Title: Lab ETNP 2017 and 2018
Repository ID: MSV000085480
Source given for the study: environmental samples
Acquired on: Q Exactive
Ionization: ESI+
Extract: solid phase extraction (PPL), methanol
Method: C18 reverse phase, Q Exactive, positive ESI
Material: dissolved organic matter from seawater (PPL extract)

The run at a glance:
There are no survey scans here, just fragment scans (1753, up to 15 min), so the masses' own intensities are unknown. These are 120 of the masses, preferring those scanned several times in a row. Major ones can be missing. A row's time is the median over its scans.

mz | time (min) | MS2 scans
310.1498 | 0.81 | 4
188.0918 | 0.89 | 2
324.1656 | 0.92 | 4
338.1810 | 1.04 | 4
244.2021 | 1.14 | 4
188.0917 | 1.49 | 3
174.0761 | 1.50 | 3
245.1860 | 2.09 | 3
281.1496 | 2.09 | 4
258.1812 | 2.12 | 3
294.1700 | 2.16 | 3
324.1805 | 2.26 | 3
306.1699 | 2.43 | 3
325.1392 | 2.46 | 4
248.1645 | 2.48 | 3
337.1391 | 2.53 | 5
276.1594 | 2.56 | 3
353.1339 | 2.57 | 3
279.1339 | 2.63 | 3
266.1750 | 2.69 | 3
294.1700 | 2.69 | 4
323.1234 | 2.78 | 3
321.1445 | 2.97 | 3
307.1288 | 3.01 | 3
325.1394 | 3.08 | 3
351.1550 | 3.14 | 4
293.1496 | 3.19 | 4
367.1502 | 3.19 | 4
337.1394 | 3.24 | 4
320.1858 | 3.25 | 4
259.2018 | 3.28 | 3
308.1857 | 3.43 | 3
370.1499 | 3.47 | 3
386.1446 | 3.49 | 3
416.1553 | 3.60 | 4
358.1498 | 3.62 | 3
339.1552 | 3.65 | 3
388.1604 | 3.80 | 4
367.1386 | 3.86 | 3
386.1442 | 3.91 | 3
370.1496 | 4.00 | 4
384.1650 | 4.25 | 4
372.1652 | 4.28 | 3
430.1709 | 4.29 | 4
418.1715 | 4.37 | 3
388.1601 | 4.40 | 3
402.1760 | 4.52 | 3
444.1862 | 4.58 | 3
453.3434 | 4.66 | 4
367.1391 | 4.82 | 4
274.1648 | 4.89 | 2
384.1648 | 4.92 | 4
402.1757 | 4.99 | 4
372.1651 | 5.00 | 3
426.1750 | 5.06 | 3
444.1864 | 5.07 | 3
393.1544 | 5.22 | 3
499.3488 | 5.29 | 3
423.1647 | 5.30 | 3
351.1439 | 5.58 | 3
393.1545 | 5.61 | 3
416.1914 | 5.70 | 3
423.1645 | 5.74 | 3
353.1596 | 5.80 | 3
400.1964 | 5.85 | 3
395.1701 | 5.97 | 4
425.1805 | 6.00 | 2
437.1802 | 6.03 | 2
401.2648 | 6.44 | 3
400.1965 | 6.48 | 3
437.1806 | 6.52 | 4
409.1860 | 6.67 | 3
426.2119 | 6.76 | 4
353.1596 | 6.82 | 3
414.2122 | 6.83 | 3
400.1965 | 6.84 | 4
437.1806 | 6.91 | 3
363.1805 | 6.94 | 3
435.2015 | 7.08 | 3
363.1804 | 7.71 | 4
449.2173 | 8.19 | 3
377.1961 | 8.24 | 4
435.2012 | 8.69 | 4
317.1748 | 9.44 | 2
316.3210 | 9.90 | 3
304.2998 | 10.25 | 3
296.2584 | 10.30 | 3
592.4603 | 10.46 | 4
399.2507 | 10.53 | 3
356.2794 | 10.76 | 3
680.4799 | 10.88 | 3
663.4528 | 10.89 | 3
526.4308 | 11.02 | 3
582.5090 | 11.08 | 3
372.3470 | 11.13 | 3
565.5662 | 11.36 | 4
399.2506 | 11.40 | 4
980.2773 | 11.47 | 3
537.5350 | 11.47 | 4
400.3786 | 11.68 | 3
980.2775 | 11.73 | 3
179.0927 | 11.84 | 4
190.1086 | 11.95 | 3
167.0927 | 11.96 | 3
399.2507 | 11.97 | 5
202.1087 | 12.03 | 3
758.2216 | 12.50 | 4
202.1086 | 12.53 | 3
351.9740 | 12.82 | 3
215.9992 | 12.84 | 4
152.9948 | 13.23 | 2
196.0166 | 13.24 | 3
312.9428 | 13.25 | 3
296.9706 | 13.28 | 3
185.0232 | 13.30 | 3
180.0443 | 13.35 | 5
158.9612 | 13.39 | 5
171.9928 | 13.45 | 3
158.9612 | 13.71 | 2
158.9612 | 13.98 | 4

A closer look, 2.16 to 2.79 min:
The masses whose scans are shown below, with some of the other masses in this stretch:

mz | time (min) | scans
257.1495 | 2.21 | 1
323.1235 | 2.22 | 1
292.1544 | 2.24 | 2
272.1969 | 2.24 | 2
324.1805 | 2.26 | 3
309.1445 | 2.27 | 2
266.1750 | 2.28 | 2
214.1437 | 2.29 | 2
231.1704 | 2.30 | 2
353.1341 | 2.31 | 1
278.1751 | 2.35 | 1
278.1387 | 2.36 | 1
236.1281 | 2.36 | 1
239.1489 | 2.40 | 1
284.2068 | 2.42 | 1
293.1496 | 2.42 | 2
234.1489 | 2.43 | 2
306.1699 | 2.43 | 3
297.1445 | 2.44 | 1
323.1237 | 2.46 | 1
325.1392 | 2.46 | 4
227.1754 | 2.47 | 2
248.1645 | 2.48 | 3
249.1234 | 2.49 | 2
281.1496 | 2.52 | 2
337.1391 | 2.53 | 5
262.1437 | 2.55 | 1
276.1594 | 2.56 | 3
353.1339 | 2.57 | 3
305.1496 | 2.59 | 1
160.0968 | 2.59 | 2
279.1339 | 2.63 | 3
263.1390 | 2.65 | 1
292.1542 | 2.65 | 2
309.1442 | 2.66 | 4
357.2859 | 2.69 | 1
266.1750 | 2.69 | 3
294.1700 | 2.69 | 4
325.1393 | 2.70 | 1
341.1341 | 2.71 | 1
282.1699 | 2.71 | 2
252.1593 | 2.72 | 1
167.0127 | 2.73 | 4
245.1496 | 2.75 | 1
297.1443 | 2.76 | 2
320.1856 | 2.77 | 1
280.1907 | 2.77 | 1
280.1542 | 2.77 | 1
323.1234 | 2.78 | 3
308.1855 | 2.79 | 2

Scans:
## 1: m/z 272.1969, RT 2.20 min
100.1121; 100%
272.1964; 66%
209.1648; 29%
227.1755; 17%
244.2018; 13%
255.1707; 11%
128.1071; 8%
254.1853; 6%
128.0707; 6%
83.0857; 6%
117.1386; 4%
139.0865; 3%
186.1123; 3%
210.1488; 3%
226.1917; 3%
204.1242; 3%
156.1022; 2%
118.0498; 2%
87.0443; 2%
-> Likely formula C13H25N3O3 ([M+H]+, ion C13H26N3O3+). Estimated probability 0.80.
Annotated peaks: 83.0857 C6H11+; 100.1121 C6H14N+; 128.0707 C6H10NO2+; 128.1071 C7H14NO+; 209.1648 C12H21N2O+; 227.1755 C12H23N2O2+; 244.2018 C12H26N3O2+; 255.1707 C13H23N2O3+; 272.1964 C13H26N3O3+ precursor

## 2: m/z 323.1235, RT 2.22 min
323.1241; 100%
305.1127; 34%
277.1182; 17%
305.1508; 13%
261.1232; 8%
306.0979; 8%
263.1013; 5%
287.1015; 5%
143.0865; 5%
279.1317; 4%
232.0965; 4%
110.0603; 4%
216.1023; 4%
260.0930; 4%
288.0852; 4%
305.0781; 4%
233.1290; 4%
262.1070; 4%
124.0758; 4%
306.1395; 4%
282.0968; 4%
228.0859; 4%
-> Composition C15H19N2O6+; not identified further. Estimated probability 0.99.
Annotated peaks: 110.0603 C6H8NO+; 124.0758 C7H10NO+; 143.0865 C11H11+; 216.1023 C13H14NO2+; 228.0859 C10H14NO5+; 232.0965 C13H14NO3+; 233.1290 C13H17N2O2+; 261.1232 C14H17N2O3+; 262.1070 C14H16NO4+; 277.1182 C14H17N2O4+; 282.0968 C13H16NO6+; 305.1127 C15H17N2O5+; 306.0979 C15H16NO6+; 323.1241 C15H19N2O6+ precursor

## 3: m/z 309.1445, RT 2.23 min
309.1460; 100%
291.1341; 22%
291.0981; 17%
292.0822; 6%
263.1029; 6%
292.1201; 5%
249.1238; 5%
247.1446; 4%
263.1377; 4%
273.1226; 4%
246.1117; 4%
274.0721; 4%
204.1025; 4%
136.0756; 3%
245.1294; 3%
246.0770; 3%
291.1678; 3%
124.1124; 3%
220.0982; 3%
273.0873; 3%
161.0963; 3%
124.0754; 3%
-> Composition C15H21N2O5+; not identified further. Estimated probability 0.99.
Annotated peaks: 124.0754 C7H10NO+; 124.1124 C8H14N+; 136.0756 C8H10NO+; 161.0963 C11H13O+; 204.1025 C12H14NO2+; 245.1294 C14H17N2O2+; 246.0770 C13H12NO4+; 246.1117 C14H16NO3+; 247.1446 C14H19N2O2+; 249.1238 C13H17N2O3+; 263.1029 C13H15N2O4+; 273.1226 C15H17N2O3+; 291.1341 C15H19N2O4+; 309.1460 C15H21N2O5+ precursor

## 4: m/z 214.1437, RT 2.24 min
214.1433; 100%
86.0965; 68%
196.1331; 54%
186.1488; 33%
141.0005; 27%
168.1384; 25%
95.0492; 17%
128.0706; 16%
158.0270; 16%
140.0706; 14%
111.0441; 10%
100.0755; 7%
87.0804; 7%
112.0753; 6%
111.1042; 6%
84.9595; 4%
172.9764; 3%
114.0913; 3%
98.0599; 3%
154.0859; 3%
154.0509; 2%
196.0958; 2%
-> Composition C11H20NO3+; not identified further. Estimated probability 1.00.
Annotated peaks: 86.0965 C5H12N+; 87.0804 C5H11O+; 95.0492 C6H7O+; 98.0599 C5H8NO+; 100.0755 C5H10NO+; 111.0441 C6H7O2+; 112.0753 C6H10NO+; 114.0913 C6H12NO+; 128.0706 C6H10NO2+; 140.0706 C7H10NO2+; 154.0859 C8H12NO2+; 168.1384 C10H18NO+; 186.1488 C10H20NO2+; 196.1331 C11H18NO2+; 214.1433 C11H20NO3+ precursor

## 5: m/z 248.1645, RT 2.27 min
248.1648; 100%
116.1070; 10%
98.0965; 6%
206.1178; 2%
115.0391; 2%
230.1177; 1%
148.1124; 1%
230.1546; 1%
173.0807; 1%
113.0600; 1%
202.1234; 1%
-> Composition C15H22NO2+; not identified further. Estimated probability 0.98.
Annotated peaks: 98.0965 C6H12N+; 113.0600 C6H9O2+; 116.1070 C6H14NO+; 148.1124 C10H14N+; 202.1234 C13H16NO+; 206.1178 C12H16NO2+; 230.1546 C15H20NO+; 248.1648 C15H22NO2+ precursor

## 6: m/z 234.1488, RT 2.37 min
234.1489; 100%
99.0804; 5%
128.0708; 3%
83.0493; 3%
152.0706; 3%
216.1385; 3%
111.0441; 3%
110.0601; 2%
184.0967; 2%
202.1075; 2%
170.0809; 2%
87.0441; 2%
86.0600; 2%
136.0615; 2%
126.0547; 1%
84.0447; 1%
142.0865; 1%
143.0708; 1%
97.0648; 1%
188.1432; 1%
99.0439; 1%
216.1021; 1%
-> Composition C14H20NO2+; not identified further. Estimated probability 0.98.
Annotated peaks: 83.0493 C5H7O+; 84.0447 C4H6NO+; 86.0600 C4H8NO+; 87.0441 C4H7O2+; 97.0648 C6H9O+; 99.0439 C5H7O2+; 99.0804 C6H11O+; 110.0601 C6H8NO+; 111.0441 C6H7O2+; 126.0547 C6H8NO2+; 128.0708 C6H10NO2+; 142.0865 C7H12NO2+; 152.0706 C8H10NO2+; 188.1432 C13H18N+; 216.1385 C14H18NO+; 234.1489 C14H20NO2+ precursor

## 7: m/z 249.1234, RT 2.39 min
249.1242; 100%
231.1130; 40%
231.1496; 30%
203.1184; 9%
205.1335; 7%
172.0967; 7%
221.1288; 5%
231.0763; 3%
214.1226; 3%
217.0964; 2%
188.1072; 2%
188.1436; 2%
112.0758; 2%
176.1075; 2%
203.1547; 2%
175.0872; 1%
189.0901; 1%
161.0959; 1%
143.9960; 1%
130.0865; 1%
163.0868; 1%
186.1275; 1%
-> Composition C13H17N2O3+; not identified further. Estimated probability 0.99.
Annotated peaks: 112.0758 C6H10NO+; 172.0967 C8H14NO3+; 176.1075 C11H14NO+; 188.1072 C12H14NO+; 203.1184 C12H15N2O+; 205.1335 C12H17N2O+; 217.0964 C12H13N2O2+; 221.1288 C12H17N2O2+; 231.1130 C13H15N2O2+; 249.1242 C13H17N2O3+ precursor

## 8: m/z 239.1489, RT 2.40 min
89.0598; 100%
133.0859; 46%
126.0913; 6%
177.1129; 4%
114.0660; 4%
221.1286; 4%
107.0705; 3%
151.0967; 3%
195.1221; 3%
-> Composition C10H23O6+; not identified further. Estimated probability 1.00. Class: Organooxygen compounds. Possibly formed in the source.
Annotated peaks: 89.0598 C4H9O2+; 133.0859 C6H13O3+; 177.1129 C8H17O4+

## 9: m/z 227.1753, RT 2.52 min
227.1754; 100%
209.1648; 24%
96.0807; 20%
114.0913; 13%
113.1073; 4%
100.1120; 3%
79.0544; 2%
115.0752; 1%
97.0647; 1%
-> Composition C12H23N2O2+; not identified further. Estimated probability 0.99.
Annotated peaks: 79.0544 C6H7+; 96.0807 C6H10N+; 100.1120 C6H14N+; 113.1073 C6H13N2+; 114.0913 C6H12NO+; 115.0752 C6H11O2+; 209.1648 C12H21N2O+; 227.1754 C12H23N2O2+ precursor

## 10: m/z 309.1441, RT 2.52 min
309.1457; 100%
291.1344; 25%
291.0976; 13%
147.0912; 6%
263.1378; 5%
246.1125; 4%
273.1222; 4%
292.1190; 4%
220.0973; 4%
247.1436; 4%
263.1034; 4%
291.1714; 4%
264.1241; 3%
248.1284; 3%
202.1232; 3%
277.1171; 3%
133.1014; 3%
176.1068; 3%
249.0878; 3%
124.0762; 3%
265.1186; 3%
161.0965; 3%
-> Composition C15H21N2O5+; not identified further. Estimated probability 0.98.
Annotated peaks: 124.0762 C7H10NO+; 133.1014 C10H13+; 147.0912 C9H11N2+; 161.0965 C11H13O+; 176.1068 C11H14NO+; 202.1232 C13H16NO+; 220.0973 C12H14NO3+; 246.1125 C14H16NO3+; 247.1436 C14H19N2O2+; 248.1284 C14H18NO3+; 249.0878 C12H13N2O4+; 263.1034 C13H15N2O4+; 264.1241 C14H18NO4+; 265.1186 C13H17N2O4+; 291.1344 C15H19N2O4+; 292.1190 C15H18NO5+; 309.1457 C15H21N2O5+ precursor

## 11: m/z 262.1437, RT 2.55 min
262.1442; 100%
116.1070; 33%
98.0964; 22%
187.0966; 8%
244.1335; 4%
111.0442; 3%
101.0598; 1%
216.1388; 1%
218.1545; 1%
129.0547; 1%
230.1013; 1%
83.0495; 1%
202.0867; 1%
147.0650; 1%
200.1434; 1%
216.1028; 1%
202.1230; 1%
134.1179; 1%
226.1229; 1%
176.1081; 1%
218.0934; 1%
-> Composition C15H20NO3+; not identified further. Estimated probability 0.97.
Annotated peaks: 98.0964 C6H12N+; 101.0598 C5H9O2+; 111.0442 C6H7O2+; 116.1070 C6H14NO+; 129.0547 C6H9O3+; 216.1388 C14H18NO+; 218.1545 C14H20NO+; 244.1335 C15H18NO2+; 262.1442 C15H20NO3+ precursor

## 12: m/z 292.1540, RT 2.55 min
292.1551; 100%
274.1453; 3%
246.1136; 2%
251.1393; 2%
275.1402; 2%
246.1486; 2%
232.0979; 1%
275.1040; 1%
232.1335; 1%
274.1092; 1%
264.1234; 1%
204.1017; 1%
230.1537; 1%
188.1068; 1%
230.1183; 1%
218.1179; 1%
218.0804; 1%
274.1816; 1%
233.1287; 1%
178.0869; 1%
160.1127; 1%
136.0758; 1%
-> Likely formula C16H21NO4 ([M+H]+, ion C16H22NO4+). Estimated probability 0.79.
Annotated peaks: 136.0758 C8H10NO+; 160.1127 C11H14N+; 178.0869 C10H12NO2+; 188.1068 C12H14NO+; 204.1017 C12H14NO2+; 218.0804 C12H12NO3+; 218.1179 C13H16NO2+; 230.1183 C14H16NO2+; 230.1537 C15H20NO+; 232.1335 C14H18NO2+; 246.1136 C14H16NO3+; 246.1486 C15H20NO2+; 264.1234 C14H18NO4+; 292.1551 C16H22NO4+ precursor
Ranked candidates for C16H21NO4 [M+H]+: 4-cyano-4-(3,4-dimethoxyphenyl)-5-methylhexanoic acid, COc1ccc(C(C#N)(CCC(=O)O)C(C)C)cc1OC: 0.32; CCN(CC)c1ccc2c(c1)OC(=O)C(CC(=O)O)C2C: 0.08; 7-(diethylamino)-4-(1,3-dihydroxypropyl)chromen-2-one, CCN(CC)c1ccc2c(C(O)CCO)cc(=O)oc2c1: 0.03; other: 0.57

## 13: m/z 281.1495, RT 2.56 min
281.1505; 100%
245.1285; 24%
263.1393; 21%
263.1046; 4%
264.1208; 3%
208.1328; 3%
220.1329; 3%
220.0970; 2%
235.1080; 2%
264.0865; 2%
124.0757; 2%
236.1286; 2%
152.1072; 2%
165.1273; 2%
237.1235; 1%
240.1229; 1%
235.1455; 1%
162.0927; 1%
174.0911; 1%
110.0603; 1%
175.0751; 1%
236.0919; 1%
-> Composition C14H21N2O4+; not identified further. Estimated probability 0.99.
Annotated peaks: 110.0603 C6H8NO+; 124.0757 C7H10NO+; 152.1072 C9H14NO+; 165.1273 C11H17O+; 174.0911 C11H12NO+; 175.0751 C11H11O2+; 208.1328 C12H18NO2+; 220.0970 C12H14NO3+; 220.1329 C13H18NO2+; 235.1080 C12H15N2O3+; 236.0919 C12H14NO4+; 236.1286 C13H18NO3+; 237.1235 C12H17N2O3+; 240.1229 C12H18NO4+; 245.1285 C14H17N2O2+; 263.1393 C14H19N2O3+; 281.1505 C14H21N2O4+ precursor
Ranked candidates for C14H20N2O4 [M+H]+: NCCCC(NC(Cc1ccccc1)C(=O)O)C(=O)O: 0.15; 2,5-bis(propylamino)terephthalic acid, CCCNc1cc(C(=O)O)c(NCCC)cc1C(=O)O: 0.09; other: 0.76

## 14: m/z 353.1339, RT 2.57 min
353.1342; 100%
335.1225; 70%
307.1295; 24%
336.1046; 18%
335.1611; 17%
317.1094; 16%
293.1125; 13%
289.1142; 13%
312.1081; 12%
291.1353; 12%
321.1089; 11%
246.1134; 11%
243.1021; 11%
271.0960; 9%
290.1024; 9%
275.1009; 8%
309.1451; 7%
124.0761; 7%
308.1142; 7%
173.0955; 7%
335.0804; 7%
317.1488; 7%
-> Tentative composition C16H21N2O7+.

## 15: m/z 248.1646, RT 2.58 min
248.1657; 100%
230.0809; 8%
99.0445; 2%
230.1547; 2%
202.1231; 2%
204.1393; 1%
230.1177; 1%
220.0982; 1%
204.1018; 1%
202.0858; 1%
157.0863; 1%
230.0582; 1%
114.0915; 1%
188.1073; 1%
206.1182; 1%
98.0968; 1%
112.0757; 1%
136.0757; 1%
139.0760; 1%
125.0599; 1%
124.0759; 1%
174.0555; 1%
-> Composition C15H22NO2+; not identified further. Estimated probability 0.93.
Annotated peaks: 98.0968 C6H12N+; 99.0445 C5H7O2+; 112.0757 C6H10NO+; 114.0915 C6H12NO+; 124.0759 C7H10NO+; 125.0599 C7H9O2+; 136.0757 C8H10NO+; 139.0760 C8H11O2+; 188.1073 C12H14NO+; 202.1231 C13H16NO+; 204.1018 C12H14NO2+; 204.1393 C13H18NO+; 206.1182 C12H16NO2+; 230.1547 C15H20NO+; 248.1657 C15H22NO2+ precursor

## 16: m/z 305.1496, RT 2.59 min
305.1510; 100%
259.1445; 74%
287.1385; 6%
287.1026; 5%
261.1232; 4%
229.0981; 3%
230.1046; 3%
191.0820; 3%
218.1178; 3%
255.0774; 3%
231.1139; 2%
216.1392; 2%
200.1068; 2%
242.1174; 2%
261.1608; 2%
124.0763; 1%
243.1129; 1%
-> Composition C16H21N2O4+; not identified further. Estimated probability 1.00.
Annotated peaks: 229.0981 C13H13N2O2+; 259.1445 C15H19N2O2+; 261.1232 C14H17N2O3+; 287.1385 C16H19N2O3+; 305.1510 C16H21N2O4+ precursor
Ranked candidates for C16H20N2O4 [M+H]+: O=C1CC2OCC=C3CN4CCC5(C(=O)O)C(N1)C2C3CC45: 0.06; CCC1=C(C=C2NC(=O)C(CCC(=O)O)=C2C)NC(=O)C1C: 0.05; CCC1C(=O)NC(C=C2NC(=O)C(CCC(=O)O)=C2C)=C1C: 0.04; other: 0.85

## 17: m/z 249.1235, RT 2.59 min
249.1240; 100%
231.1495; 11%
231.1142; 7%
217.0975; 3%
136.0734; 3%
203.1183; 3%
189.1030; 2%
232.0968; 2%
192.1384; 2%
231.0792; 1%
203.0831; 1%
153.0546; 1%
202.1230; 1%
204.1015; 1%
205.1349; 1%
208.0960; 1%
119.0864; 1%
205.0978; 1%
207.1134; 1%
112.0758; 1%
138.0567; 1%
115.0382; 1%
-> Tentative composition C13H17N2O3+.

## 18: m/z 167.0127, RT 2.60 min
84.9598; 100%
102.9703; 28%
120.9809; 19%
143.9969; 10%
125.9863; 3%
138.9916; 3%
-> Likely inorganic or metal-containing ion. Estimated probability 0.80.

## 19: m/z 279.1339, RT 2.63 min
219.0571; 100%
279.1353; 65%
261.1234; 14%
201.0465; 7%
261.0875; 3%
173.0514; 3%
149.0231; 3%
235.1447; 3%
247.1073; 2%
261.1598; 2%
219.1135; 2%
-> Composition C14H19N2O4+; not identified further. This scan alone may not settle the call.

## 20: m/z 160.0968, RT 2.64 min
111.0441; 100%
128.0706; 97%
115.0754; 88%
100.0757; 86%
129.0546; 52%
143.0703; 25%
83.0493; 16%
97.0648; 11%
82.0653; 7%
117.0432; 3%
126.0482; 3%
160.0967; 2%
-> Likely formula C7H13NO3 ([M+H]+, ion C7H14NO3+). Estimated probability 0.96. Class: Fatty Acyls.
Annotated peaks: 82.0653 C5H8N+; 83.0493 C5H7O+; 97.0648 C6H9O+; 100.0757 C5H10NO+; 111.0441 C6H7O2+; 115.0754 C6H11O2+; 128.0706 C6H10NO2+; 129.0546 C6H9O3+; 143.0703 C7H11O3+; 160.0967 C7H14NO3+ precursor

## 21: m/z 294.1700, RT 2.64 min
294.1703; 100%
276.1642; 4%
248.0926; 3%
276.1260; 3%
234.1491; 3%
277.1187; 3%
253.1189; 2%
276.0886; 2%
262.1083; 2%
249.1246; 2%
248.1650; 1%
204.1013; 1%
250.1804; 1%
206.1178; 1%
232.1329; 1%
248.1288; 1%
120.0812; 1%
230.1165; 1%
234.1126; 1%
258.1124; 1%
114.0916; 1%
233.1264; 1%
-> Tentative composition C16H24NO4+.

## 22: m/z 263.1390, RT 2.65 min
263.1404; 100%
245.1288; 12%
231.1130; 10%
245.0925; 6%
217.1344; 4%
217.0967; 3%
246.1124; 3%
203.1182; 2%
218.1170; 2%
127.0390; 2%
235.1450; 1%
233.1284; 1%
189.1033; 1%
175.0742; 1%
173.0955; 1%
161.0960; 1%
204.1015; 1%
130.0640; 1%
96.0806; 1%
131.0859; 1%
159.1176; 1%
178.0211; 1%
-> Composition C14H19N2O3+; not identified further. Estimated probability 0.99.
Annotated peaks: 96.0806 C6H10N+; 127.0390 C6H7O3+; 131.0859 C10H11+; 159.1176 C12H15+; 161.0960 C11H13O+; 173.0955 C12H13O+; 189.1033 C11H13N2O+; 203.1182 C12H15N2O+; 204.1015 C12H14NO2+; 217.0967 C12H13N2O2+; 217.1344 C13H17N2O+; 218.1170 C13H16NO2+; 231.1130 C13H15N2O2+; 233.1284 C13H17N2O2+; 235.1450 C13H19N2O2+; 245.1288 C14H17N2O2+; 246.1124 C14H16NO3+; 263.1404 C14H19N2O3+ precursor

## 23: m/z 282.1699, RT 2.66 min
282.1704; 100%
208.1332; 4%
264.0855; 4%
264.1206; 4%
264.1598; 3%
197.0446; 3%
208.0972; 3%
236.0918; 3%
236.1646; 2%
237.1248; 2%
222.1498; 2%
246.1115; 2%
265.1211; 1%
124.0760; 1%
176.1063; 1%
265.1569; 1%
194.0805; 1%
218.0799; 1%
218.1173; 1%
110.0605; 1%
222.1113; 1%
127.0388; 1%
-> Likely formula C15H23NO4 ([M+H]+, ion C15H24NO4+). Estimated probability 0.73.
Annotated peaks: 110.0605 C6H8NO+; 124.0760 C7H10NO+; 127.0388 C6H7O3+; 176.1063 C11H14NO+; 194.0805 C10H12NO3+; 208.0972 C11H14NO3+; 208.1332 C12H18NO2+; 218.1173 C13H16NO2+; 222.1498 C13H20NO2+; 236.1646 C14H22NO2+; 264.1598 C15H22NO3+; 282.1704 C15H24NO4+ precursor

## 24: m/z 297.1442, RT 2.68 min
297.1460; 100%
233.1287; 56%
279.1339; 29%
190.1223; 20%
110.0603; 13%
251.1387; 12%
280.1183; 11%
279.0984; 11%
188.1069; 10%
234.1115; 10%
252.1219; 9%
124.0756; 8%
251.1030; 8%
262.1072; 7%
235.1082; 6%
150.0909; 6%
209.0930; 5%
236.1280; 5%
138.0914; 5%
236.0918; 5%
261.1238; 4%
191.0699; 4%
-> Composition C14H21N2O5+; not identified further. Estimated probability 0.99.
Annotated peaks: 110.0603 C6H8NO+; 124.0756 C7H10NO+; 138.0914 C8H12NO+; 150.0909 C9H12NO+; 188.1069 C12H14NO+; 190.1223 C12H16NO+; 191.0699 C11H11O3+; 209.0930 C10H13N2O3+; 233.1287 C13H17N2O2+; 235.1082 C12H15N2O3+; 236.0918 C12H14NO4+; 236.1280 C13H18NO3+; 251.1030 C12H15N2O4+; 251.1387 C13H19N2O3+; 261.1238 C14H17N2O3+; 262.1072 C14H16NO4+; 279.1339 C14H19N2O4+; 280.1183 C14H18NO5+; 297.1460 C14H21N2O5+ precursor

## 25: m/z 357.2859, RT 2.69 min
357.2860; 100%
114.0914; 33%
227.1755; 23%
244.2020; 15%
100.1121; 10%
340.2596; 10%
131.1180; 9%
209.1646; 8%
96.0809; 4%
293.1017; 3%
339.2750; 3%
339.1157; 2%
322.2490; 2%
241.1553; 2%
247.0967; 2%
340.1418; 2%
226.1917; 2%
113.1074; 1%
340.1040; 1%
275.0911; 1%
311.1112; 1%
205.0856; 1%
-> Likely formula C18H36N4O3 ([M+H]+, ion C18H37N4O3+). Estimated probability 0.94.
Annotated peaks: 96.0809 C6H10N+; 100.1121 C6H14N+; 113.1074 C6H13N2+; 114.0914 C6H12NO+; 131.1180 C6H15N2O+; 209.1646 C12H21N2O+; 226.1917 C12H24N3O+; 227.1755 C12H23N2O2+; 241.1553 C12H21N2O3+; 244.2020 C12H26N3O2+; 322.2490 C18H32N3O2+; 339.2750 C18H35N4O2+; 340.2596 C18H34N3O3+; 357.2860 C18H37N4O3+ precursor

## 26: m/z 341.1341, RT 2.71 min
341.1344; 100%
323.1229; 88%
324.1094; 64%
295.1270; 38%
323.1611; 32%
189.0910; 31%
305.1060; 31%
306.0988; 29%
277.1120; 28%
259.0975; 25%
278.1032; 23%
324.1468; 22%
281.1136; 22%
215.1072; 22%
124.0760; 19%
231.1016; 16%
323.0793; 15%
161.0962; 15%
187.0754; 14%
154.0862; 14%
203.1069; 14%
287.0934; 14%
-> Composition C15H21N2O7+; not identified further. Estimated probability 0.95.
Annotated peaks: 124.0760 C7H10NO+; 154.0862 C8H12NO2+; 161.0962 C11H13O+; 187.0754 C12H11O2+; 189.0910 C12H13O2+; 203.1069 C13H15O2+; 215.1072 C14H15O2+; 231.1016 C14H15O3+; 278.1032 C14H16NO5+; 281.1136 C13H17N2O5+; 323.1229 C15H19N2O6+; 341.1344 C15H21N2O7+ precursor

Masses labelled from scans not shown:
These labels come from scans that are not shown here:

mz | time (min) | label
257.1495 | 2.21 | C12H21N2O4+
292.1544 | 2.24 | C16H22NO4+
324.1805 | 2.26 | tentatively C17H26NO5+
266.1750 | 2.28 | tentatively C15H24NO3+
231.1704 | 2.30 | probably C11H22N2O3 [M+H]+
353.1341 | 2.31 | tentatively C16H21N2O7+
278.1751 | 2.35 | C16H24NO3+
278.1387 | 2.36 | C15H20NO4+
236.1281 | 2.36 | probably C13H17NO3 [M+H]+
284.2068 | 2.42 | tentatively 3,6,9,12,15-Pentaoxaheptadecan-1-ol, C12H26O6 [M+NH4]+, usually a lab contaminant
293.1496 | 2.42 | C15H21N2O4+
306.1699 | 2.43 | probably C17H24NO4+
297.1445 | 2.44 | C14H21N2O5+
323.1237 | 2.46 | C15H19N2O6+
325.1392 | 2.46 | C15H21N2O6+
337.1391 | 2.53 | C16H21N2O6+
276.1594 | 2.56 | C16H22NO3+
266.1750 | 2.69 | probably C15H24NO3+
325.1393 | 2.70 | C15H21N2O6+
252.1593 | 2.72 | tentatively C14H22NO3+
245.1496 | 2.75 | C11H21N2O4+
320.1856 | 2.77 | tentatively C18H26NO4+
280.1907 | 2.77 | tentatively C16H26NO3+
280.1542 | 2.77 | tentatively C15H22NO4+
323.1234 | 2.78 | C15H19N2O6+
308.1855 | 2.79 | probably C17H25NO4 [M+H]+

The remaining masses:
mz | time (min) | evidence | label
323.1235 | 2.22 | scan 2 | C15H19N2O6+
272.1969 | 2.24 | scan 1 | probably C13H25N3O3 [M+H]+
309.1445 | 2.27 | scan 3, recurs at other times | C15H21N2O5+ (perhaps background, or a peak's tail)
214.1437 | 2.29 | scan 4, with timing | probably [M+H-NH3]+ of the molecule that gives 231.1704 (C11H22N2O3)
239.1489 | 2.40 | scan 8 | C10H23O6+
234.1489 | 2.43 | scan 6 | C14H20NO2+
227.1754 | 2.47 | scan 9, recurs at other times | C12H23N2O2+ (perhaps background, or a peak's tail)
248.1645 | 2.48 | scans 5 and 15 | C15H22NO2+
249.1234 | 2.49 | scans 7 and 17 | C13H17N2O3+
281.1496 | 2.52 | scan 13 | C14H21N2O4+
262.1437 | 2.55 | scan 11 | C15H20NO3+
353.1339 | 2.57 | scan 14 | tentatively C16H21N2O7+
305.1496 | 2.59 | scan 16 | C16H21N2O4+
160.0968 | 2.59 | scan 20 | probably C7H13NO3 [M+H]+
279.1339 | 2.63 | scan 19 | probably C14H19N2O4+
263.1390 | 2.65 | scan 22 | C14H19N2O3+
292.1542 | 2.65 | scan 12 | probably C16H21NO4 [M+H]+
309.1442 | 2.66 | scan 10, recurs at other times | C15H21N2O5+ (perhaps background, or a peak's tail)
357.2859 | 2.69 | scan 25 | probably C18H36N4O3 [M+H]+
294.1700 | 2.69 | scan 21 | tentatively C16H24NO4+
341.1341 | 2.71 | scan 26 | C15H21N2O7+
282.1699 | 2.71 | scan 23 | probably C15H23NO4 [M+H]+
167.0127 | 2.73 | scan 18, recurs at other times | probably an inorganic or metal-containing ion (perhaps background, or a peak's tail)
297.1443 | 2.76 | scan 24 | C14H21N2O5+

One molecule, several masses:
- At 2.30 min, 2 masses probably come from one molecule, C11H22N2O3: 231.1704 [M+H]+ and 214.1437 [M+H-NH3]+.